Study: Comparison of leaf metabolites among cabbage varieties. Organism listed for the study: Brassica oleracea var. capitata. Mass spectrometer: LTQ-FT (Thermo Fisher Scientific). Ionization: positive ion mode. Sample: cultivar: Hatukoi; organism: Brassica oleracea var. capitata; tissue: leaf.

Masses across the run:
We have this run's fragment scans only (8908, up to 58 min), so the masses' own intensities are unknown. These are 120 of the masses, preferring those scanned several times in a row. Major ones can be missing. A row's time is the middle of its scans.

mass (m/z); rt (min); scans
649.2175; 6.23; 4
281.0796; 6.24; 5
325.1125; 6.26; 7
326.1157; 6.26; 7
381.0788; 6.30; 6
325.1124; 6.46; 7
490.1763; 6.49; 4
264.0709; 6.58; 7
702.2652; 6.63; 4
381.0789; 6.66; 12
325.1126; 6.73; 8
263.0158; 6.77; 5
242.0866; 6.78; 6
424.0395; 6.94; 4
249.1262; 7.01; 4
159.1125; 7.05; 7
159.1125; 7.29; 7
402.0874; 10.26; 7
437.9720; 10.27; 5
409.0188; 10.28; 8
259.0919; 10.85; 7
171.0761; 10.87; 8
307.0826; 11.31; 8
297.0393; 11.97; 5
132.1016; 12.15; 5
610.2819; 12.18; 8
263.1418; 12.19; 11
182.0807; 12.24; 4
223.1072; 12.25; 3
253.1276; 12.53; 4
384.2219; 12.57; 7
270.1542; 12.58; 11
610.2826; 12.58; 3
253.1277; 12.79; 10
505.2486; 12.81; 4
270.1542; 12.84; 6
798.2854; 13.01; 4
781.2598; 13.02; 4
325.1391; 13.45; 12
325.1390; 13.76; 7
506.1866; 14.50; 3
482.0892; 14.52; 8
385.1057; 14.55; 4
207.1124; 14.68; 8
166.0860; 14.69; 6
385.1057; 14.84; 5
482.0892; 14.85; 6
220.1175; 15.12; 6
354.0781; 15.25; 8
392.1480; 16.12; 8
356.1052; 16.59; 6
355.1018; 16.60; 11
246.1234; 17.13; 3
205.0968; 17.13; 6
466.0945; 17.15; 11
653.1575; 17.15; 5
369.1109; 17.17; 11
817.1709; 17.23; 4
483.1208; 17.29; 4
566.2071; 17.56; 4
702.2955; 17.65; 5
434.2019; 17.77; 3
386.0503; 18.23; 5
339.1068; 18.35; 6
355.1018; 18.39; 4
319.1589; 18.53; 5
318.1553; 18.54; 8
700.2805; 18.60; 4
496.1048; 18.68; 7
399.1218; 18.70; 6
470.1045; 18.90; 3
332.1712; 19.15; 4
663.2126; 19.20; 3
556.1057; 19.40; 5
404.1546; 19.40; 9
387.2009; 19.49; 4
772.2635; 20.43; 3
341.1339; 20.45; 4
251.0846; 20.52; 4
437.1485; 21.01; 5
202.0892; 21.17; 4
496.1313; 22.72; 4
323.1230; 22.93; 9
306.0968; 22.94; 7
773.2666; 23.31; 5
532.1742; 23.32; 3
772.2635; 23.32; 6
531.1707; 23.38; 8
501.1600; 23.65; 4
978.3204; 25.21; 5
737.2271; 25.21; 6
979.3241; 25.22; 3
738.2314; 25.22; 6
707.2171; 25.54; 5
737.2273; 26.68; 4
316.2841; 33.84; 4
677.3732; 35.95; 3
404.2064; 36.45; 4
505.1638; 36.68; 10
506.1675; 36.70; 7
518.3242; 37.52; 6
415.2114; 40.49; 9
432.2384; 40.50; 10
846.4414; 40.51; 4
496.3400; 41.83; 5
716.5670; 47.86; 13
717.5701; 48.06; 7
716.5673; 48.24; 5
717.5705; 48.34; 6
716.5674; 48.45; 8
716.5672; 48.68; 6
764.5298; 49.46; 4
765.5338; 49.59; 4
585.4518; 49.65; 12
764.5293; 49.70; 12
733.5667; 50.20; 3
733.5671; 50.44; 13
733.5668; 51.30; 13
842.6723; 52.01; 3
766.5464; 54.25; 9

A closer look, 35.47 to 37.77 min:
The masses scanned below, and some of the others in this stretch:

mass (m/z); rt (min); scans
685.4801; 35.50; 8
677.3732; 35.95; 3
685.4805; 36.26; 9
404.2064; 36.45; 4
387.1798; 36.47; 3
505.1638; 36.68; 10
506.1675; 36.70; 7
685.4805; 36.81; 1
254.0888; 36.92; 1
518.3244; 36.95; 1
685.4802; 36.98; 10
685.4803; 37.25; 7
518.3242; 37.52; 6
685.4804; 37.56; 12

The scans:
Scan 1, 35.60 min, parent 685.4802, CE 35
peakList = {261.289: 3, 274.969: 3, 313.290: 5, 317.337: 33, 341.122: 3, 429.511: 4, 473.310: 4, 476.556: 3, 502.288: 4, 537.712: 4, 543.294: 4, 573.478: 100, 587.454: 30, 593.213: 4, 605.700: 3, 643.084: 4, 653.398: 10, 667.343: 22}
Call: [M+Na]+ of C36H71O8P; a weak lead is CCCCCCCCCCCCCCCC(=O)OCC(COP(=O)(O)OC)OC(=O)CCCCCCCCCCCCCCC or something close to it. Confidence 0.57.
Possible structures for C36H71O8P [M+Na]+ (probability):
  43% CCCCCCCCCCCCCCCC(=O)OCC(COP(=O)(O)OC)OC(=O)CCCCCCCCCCCCCCC
  57% not listed
Fragment ions:
  313.290: C23H37+

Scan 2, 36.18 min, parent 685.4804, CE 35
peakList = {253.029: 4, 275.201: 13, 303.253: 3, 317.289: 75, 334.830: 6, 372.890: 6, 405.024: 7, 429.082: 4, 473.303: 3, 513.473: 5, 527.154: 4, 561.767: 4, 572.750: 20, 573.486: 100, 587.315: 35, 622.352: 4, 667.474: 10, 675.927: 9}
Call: Best ion formula, uncertain: C38H70O8P+. Much of the strong signal is not assigned to this ion.

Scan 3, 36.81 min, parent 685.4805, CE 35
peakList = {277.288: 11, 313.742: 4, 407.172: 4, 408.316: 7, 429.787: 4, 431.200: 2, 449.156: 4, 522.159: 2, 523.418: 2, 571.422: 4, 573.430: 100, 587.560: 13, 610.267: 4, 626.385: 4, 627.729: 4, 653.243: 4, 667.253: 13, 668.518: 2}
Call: A weak lead: PA 35:3, C38H69O8P, [M+H]+. A better scan would help confirm this. Confidence 0.59.
Fragment ions:
  277.288: C20H37+
  573.430: C32H62O6P+

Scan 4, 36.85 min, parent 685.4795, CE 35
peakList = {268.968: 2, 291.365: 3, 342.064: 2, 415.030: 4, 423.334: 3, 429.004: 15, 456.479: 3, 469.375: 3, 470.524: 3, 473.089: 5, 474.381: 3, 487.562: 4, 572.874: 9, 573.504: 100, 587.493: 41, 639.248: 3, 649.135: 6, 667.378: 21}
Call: Best ion formula, uncertain: C38H70O8P+. A better scan would help confirm this.

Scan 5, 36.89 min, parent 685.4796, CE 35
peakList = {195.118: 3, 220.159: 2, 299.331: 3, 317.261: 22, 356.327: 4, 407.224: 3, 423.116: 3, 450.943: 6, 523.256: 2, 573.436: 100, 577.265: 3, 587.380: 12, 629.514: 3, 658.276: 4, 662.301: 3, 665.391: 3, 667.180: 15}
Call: Best ion formula, uncertain: C38H70O8P+. A better scan would help confirm this.

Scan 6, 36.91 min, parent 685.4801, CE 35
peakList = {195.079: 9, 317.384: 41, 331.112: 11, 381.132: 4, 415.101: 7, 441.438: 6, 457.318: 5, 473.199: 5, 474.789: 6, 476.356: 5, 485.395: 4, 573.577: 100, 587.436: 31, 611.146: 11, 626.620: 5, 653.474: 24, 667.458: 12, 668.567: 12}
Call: Best ion formula, uncertain: C38H70O8P+. A better scan would help confirm this. Much of the strong signal is not assigned to this ion.

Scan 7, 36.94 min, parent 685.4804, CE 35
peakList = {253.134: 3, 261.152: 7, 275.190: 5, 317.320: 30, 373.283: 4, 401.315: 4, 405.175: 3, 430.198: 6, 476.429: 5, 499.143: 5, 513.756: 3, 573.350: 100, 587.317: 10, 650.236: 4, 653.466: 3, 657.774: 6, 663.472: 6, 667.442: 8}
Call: A weak lead: PA 35:3, C38H69O8P, [M+H]+. A better scan would help confirm this. Confidence 0.59.
Fragment ions:
  317.320: C23H41+
  373.283: C21H42O3P+
  573.350: C30H54O8P+

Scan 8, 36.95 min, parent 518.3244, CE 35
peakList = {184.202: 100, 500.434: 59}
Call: Best ion formula, uncertain: C26H49NO7P+. A better scan would help confirm this. Much of the strong signal is not assigned to this ion.

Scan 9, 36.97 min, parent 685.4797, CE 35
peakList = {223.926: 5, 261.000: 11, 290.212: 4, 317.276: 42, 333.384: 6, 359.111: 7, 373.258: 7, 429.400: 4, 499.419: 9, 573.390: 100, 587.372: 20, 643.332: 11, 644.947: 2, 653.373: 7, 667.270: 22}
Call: A weak lead: PA 35:3, C38H69O8P, [M+H]+. A better scan would help confirm this. Confidence 0.59.
Fragment ions:
  499.419: C33H55O3+
  573.390: C31H58O7P+
  587.372: C31H56O8P+

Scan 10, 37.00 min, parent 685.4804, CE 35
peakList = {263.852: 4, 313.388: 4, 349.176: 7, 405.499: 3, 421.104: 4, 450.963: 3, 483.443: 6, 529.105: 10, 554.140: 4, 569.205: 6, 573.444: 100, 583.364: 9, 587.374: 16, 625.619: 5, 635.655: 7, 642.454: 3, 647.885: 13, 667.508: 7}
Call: A weak lead: PA 35:3, C38H69O8P, [M+H]+. A better scan would help confirm this. Confidence 0.59.
Fragment ions:
  349.176: C16H30O6P+
  483.443: C30H59O4+
  573.444: C36H62O3P+
  587.374: C31H56O8P+

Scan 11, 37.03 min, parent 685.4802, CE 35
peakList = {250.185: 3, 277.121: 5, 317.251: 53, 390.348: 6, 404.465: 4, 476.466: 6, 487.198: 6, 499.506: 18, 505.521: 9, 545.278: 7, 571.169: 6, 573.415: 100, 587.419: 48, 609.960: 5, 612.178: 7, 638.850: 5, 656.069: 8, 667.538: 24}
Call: Best ion formula, uncertain: C38H70O8P+. A better scan would help confirm this.

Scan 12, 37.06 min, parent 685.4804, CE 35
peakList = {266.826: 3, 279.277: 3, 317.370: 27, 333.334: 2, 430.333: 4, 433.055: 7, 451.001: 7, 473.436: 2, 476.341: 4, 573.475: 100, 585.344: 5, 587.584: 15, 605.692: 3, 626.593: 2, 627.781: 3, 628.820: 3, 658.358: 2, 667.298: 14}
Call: Best ion formula, uncertain: C38H70O8P+. A better scan would help confirm this.

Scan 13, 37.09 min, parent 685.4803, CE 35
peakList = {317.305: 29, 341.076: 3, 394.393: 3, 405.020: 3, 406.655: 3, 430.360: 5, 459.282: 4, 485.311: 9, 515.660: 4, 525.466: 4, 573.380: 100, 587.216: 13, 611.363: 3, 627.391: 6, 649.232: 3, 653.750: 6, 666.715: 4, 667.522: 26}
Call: Best ion formula, uncertain: C38H70O8P+. A better scan would help confirm this. Much of the strong signal is not assigned to this ion.

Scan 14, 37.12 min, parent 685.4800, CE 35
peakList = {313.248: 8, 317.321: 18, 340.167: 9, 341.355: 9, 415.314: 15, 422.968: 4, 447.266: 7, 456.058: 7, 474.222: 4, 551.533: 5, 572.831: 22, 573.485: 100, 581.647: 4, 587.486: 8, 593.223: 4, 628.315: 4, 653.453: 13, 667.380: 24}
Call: A weak lead: PA 35:3, C38H69O8P, [M+H]+. A better scan would help confirm this. Confidence 0.59.
Fragment ions:
  317.321: C23H41+
  573.485: C37H65O4+
  653.453: C37H66O7P+

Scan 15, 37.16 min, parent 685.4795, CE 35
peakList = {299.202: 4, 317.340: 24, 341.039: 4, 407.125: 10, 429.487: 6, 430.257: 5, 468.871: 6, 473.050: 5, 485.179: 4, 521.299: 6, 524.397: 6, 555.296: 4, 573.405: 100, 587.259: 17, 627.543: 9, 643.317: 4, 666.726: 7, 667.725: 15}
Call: Best ion formula, uncertain: C38H70O8P+. A better scan would help confirm this. Confidence 0.69.
Possible structures for C38H69O8P [M+H]+ (probability):
  6% CCCCC=CCC=CCCCCCCCC(=O)OC(COC(=O)CCCCCCCC=CCCCCCCC)COP(=O)(O)OC
  5% CCCCCC=CCC=CCCCCCCCC(=O)OC(COC(=O)CCCCCCCC=CCCCCCC)COP(=O)(O)OC
  4% CCCCCC=CCC=CCC=CCCCCCCCCC(=O)OC(COC(=O)CCCCCCCCCCC)COP(=O)(O)OC
  4% CCCC=CCCCCCCCC(=O)OCC(COP(=O)(O)OC)OC(=O)CCCCCCCCCC=CCC=CCCCCCC
  3% CCCCC=CCCCCCCCC(=O)OCC(COP(=O)(O)OC)OC(=O)CCCCCCCCCC=CCC=CCCCCC
  78% not listed
Fragment ions:
  299.202: C20H27O2+
  573.405: C35H58O4P+

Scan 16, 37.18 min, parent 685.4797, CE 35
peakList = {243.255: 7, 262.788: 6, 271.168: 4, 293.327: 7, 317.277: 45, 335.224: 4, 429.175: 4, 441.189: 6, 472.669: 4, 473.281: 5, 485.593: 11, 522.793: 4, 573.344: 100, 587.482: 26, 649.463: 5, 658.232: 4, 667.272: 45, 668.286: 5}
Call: Best ion formula, uncertain: C38H70O8P+. A better scan would help confirm this. Much of the strong signal is not assigned to this ion.

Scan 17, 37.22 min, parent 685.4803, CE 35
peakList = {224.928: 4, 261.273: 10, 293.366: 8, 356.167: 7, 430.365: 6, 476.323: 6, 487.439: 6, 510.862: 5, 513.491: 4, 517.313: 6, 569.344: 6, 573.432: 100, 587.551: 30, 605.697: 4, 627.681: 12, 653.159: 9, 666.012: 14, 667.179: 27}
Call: Best ion formula, uncertain: C38H70O8P+. A better scan would help confirm this.

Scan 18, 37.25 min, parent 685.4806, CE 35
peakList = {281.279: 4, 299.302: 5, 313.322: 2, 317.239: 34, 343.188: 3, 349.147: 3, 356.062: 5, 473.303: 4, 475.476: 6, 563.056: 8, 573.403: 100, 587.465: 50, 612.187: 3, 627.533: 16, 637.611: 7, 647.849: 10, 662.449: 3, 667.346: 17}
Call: Best ion formula, uncertain: C38H70O8P+. A better scan would help confirm this. Confidence 0.69.
Possible structures for C38H69O8P [M+H]+ (probability):
  6% CCCCC=CCC=CCCCCCCCC(=O)OC(COC(=O)CCCCCCCC=CCCCCCCC)COP(=O)(O)OC
  5% CCCCCC=CCC=CCCCCCCCC(=O)OC(COC(=O)CCCCCCCC=CCCCCCC)COP(=O)(O)OC
  4% CCCCCC=CCC=CCC=CCCCCCCCCC(=O)OC(COC(=O)CCCCCCCCCCC)COP(=O)(O)OC
  4% CCCC=CCCCCCCCC(=O)OCC(COP(=O)(O)OC)OC(=O)CCCCCCCCCC=CCC=CCCCCCC
  3% CCCCC=CCCCCCCCC(=O)OCC(COP(=O)(O)OC)OC(=O)CCCCCCCCCC=CCC=CCCCCC
  78% not listed
Fragment ions:
  473.303: C25H46O6P+
  573.403: C35H58O4P+

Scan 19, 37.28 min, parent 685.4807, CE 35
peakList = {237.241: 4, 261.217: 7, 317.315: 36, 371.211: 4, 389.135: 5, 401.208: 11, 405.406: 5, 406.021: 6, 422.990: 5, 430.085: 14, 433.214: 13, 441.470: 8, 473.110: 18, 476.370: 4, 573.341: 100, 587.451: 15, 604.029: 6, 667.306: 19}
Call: Best ion formula, uncertain: C38H70O8P+. A better scan would help confirm this. Much of the strong signal is not assigned to this ion.

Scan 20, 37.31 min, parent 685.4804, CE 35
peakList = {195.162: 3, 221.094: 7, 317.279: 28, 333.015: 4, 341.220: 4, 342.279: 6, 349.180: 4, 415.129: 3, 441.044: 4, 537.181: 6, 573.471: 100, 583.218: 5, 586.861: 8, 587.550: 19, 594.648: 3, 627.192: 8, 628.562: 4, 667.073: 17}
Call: Best ion formula, uncertain: C38H70O8P+. A better scan would help confirm this.

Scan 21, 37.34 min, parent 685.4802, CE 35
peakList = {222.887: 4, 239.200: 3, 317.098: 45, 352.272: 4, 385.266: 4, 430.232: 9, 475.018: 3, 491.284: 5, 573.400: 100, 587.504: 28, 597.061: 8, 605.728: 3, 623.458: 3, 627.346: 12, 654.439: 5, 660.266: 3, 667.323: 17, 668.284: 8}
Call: Best ion formula, uncertain: C38H70O8P+. A better scan would help confirm this. Much of the strong signal is not assigned to this ion.

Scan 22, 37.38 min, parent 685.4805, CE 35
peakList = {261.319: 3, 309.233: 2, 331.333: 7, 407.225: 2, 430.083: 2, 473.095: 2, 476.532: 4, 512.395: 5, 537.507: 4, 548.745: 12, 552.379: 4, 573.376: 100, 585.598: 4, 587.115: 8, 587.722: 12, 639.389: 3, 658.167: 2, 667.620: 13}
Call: Best ion formula, uncertain: C38H70O8P+. A better scan would help confirm this. Much of the strong signal is not assigned to this ion.

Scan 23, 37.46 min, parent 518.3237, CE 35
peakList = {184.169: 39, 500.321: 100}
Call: Best ion formula, uncertain: C26H49NO7P+. A better scan would help confirm this. Much of the strong signal is not assigned to this ion.

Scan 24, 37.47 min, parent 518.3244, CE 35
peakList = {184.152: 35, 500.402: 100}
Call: Best ion formula, uncertain: C26H49NO7P+. A better scan would help confirm this. Much of the strong signal is not assigned to this ion.

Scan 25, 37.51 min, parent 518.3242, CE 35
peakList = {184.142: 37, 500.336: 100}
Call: Best ion formula, uncertain: C26H49NO7P+. A better scan would help confirm this. Much of the strong signal is not assigned to this ion.

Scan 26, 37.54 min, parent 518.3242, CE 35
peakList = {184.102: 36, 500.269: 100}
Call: Best ion formula, uncertain: C26H49NO7P+. A better scan would help confirm this. Much of the strong signal is not assigned to this ion.

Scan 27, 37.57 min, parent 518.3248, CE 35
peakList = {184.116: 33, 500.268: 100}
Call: Best ion formula, uncertain: C26H49NO7P+. A better scan would help confirm this. Much of the strong signal is not assigned to this ion.

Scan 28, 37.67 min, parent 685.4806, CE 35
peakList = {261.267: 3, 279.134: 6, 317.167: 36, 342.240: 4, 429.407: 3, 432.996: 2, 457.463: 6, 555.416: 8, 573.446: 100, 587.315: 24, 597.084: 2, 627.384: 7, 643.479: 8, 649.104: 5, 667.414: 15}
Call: A weak lead: PA 35:3, C38H69O8P, [M+H]+. A better scan would help confirm this. Confidence 0.69.
Fragment ions:
  279.134: C12H24O5P+
  457.463: C29H61O3+
  555.416: C32H60O5P+

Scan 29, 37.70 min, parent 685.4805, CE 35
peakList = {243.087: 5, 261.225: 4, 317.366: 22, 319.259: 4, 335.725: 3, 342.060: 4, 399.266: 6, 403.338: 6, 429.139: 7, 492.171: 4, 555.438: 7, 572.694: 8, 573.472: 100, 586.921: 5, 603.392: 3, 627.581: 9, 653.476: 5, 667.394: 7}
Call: Best ion formula, uncertain: C38H70O8P+. A better scan would help confirm this.

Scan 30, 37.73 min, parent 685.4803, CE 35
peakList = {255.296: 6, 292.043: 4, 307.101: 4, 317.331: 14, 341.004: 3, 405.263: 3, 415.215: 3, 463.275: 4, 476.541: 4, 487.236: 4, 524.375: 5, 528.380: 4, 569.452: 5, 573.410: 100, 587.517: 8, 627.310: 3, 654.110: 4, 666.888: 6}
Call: A weak lead: PA 35:3, C38H69O8P, [M+H]+. A better scan would help confirm this. Confidence 0.69.

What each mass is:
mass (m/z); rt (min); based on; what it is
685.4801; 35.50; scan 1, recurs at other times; tentatively CCCCCCCCCCCCCCCC(=O)OCC(COP(=O)(O)OC)OC(=O)CCCCCCCCCCCCCCC or an isomer, C36H71O8P [M+Na]+ (perhaps background, or a peak's tail)
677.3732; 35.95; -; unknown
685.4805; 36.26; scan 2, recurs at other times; tentatively C38H70O8P+ (the spectrum may be mixed) (perhaps background, or a peak's tail)
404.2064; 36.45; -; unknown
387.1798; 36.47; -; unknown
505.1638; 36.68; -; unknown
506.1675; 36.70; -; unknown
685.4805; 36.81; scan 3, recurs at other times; tentatively PA 35:3, C38H69O8P [M+H]+ (perhaps background, or a peak's tail)
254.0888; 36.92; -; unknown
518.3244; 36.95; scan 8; tentatively C26H49NO7P+ (the spectrum may be mixed)
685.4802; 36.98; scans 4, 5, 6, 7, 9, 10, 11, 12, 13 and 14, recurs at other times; tentatively PA 35:3, C38H69O8P [M+H]+ (perhaps background, or a peak's tail)
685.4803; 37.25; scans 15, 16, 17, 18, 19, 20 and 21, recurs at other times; tentatively C38H70O8P+ (perhaps background, or a peak's tail)
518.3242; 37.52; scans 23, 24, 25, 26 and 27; tentatively C26H49NO7P+ (the spectrum may be mixed)
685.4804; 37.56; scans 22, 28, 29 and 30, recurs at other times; tentatively PA 35:3, C38H69O8P [M+H]+ (perhaps background, or a peak's tail)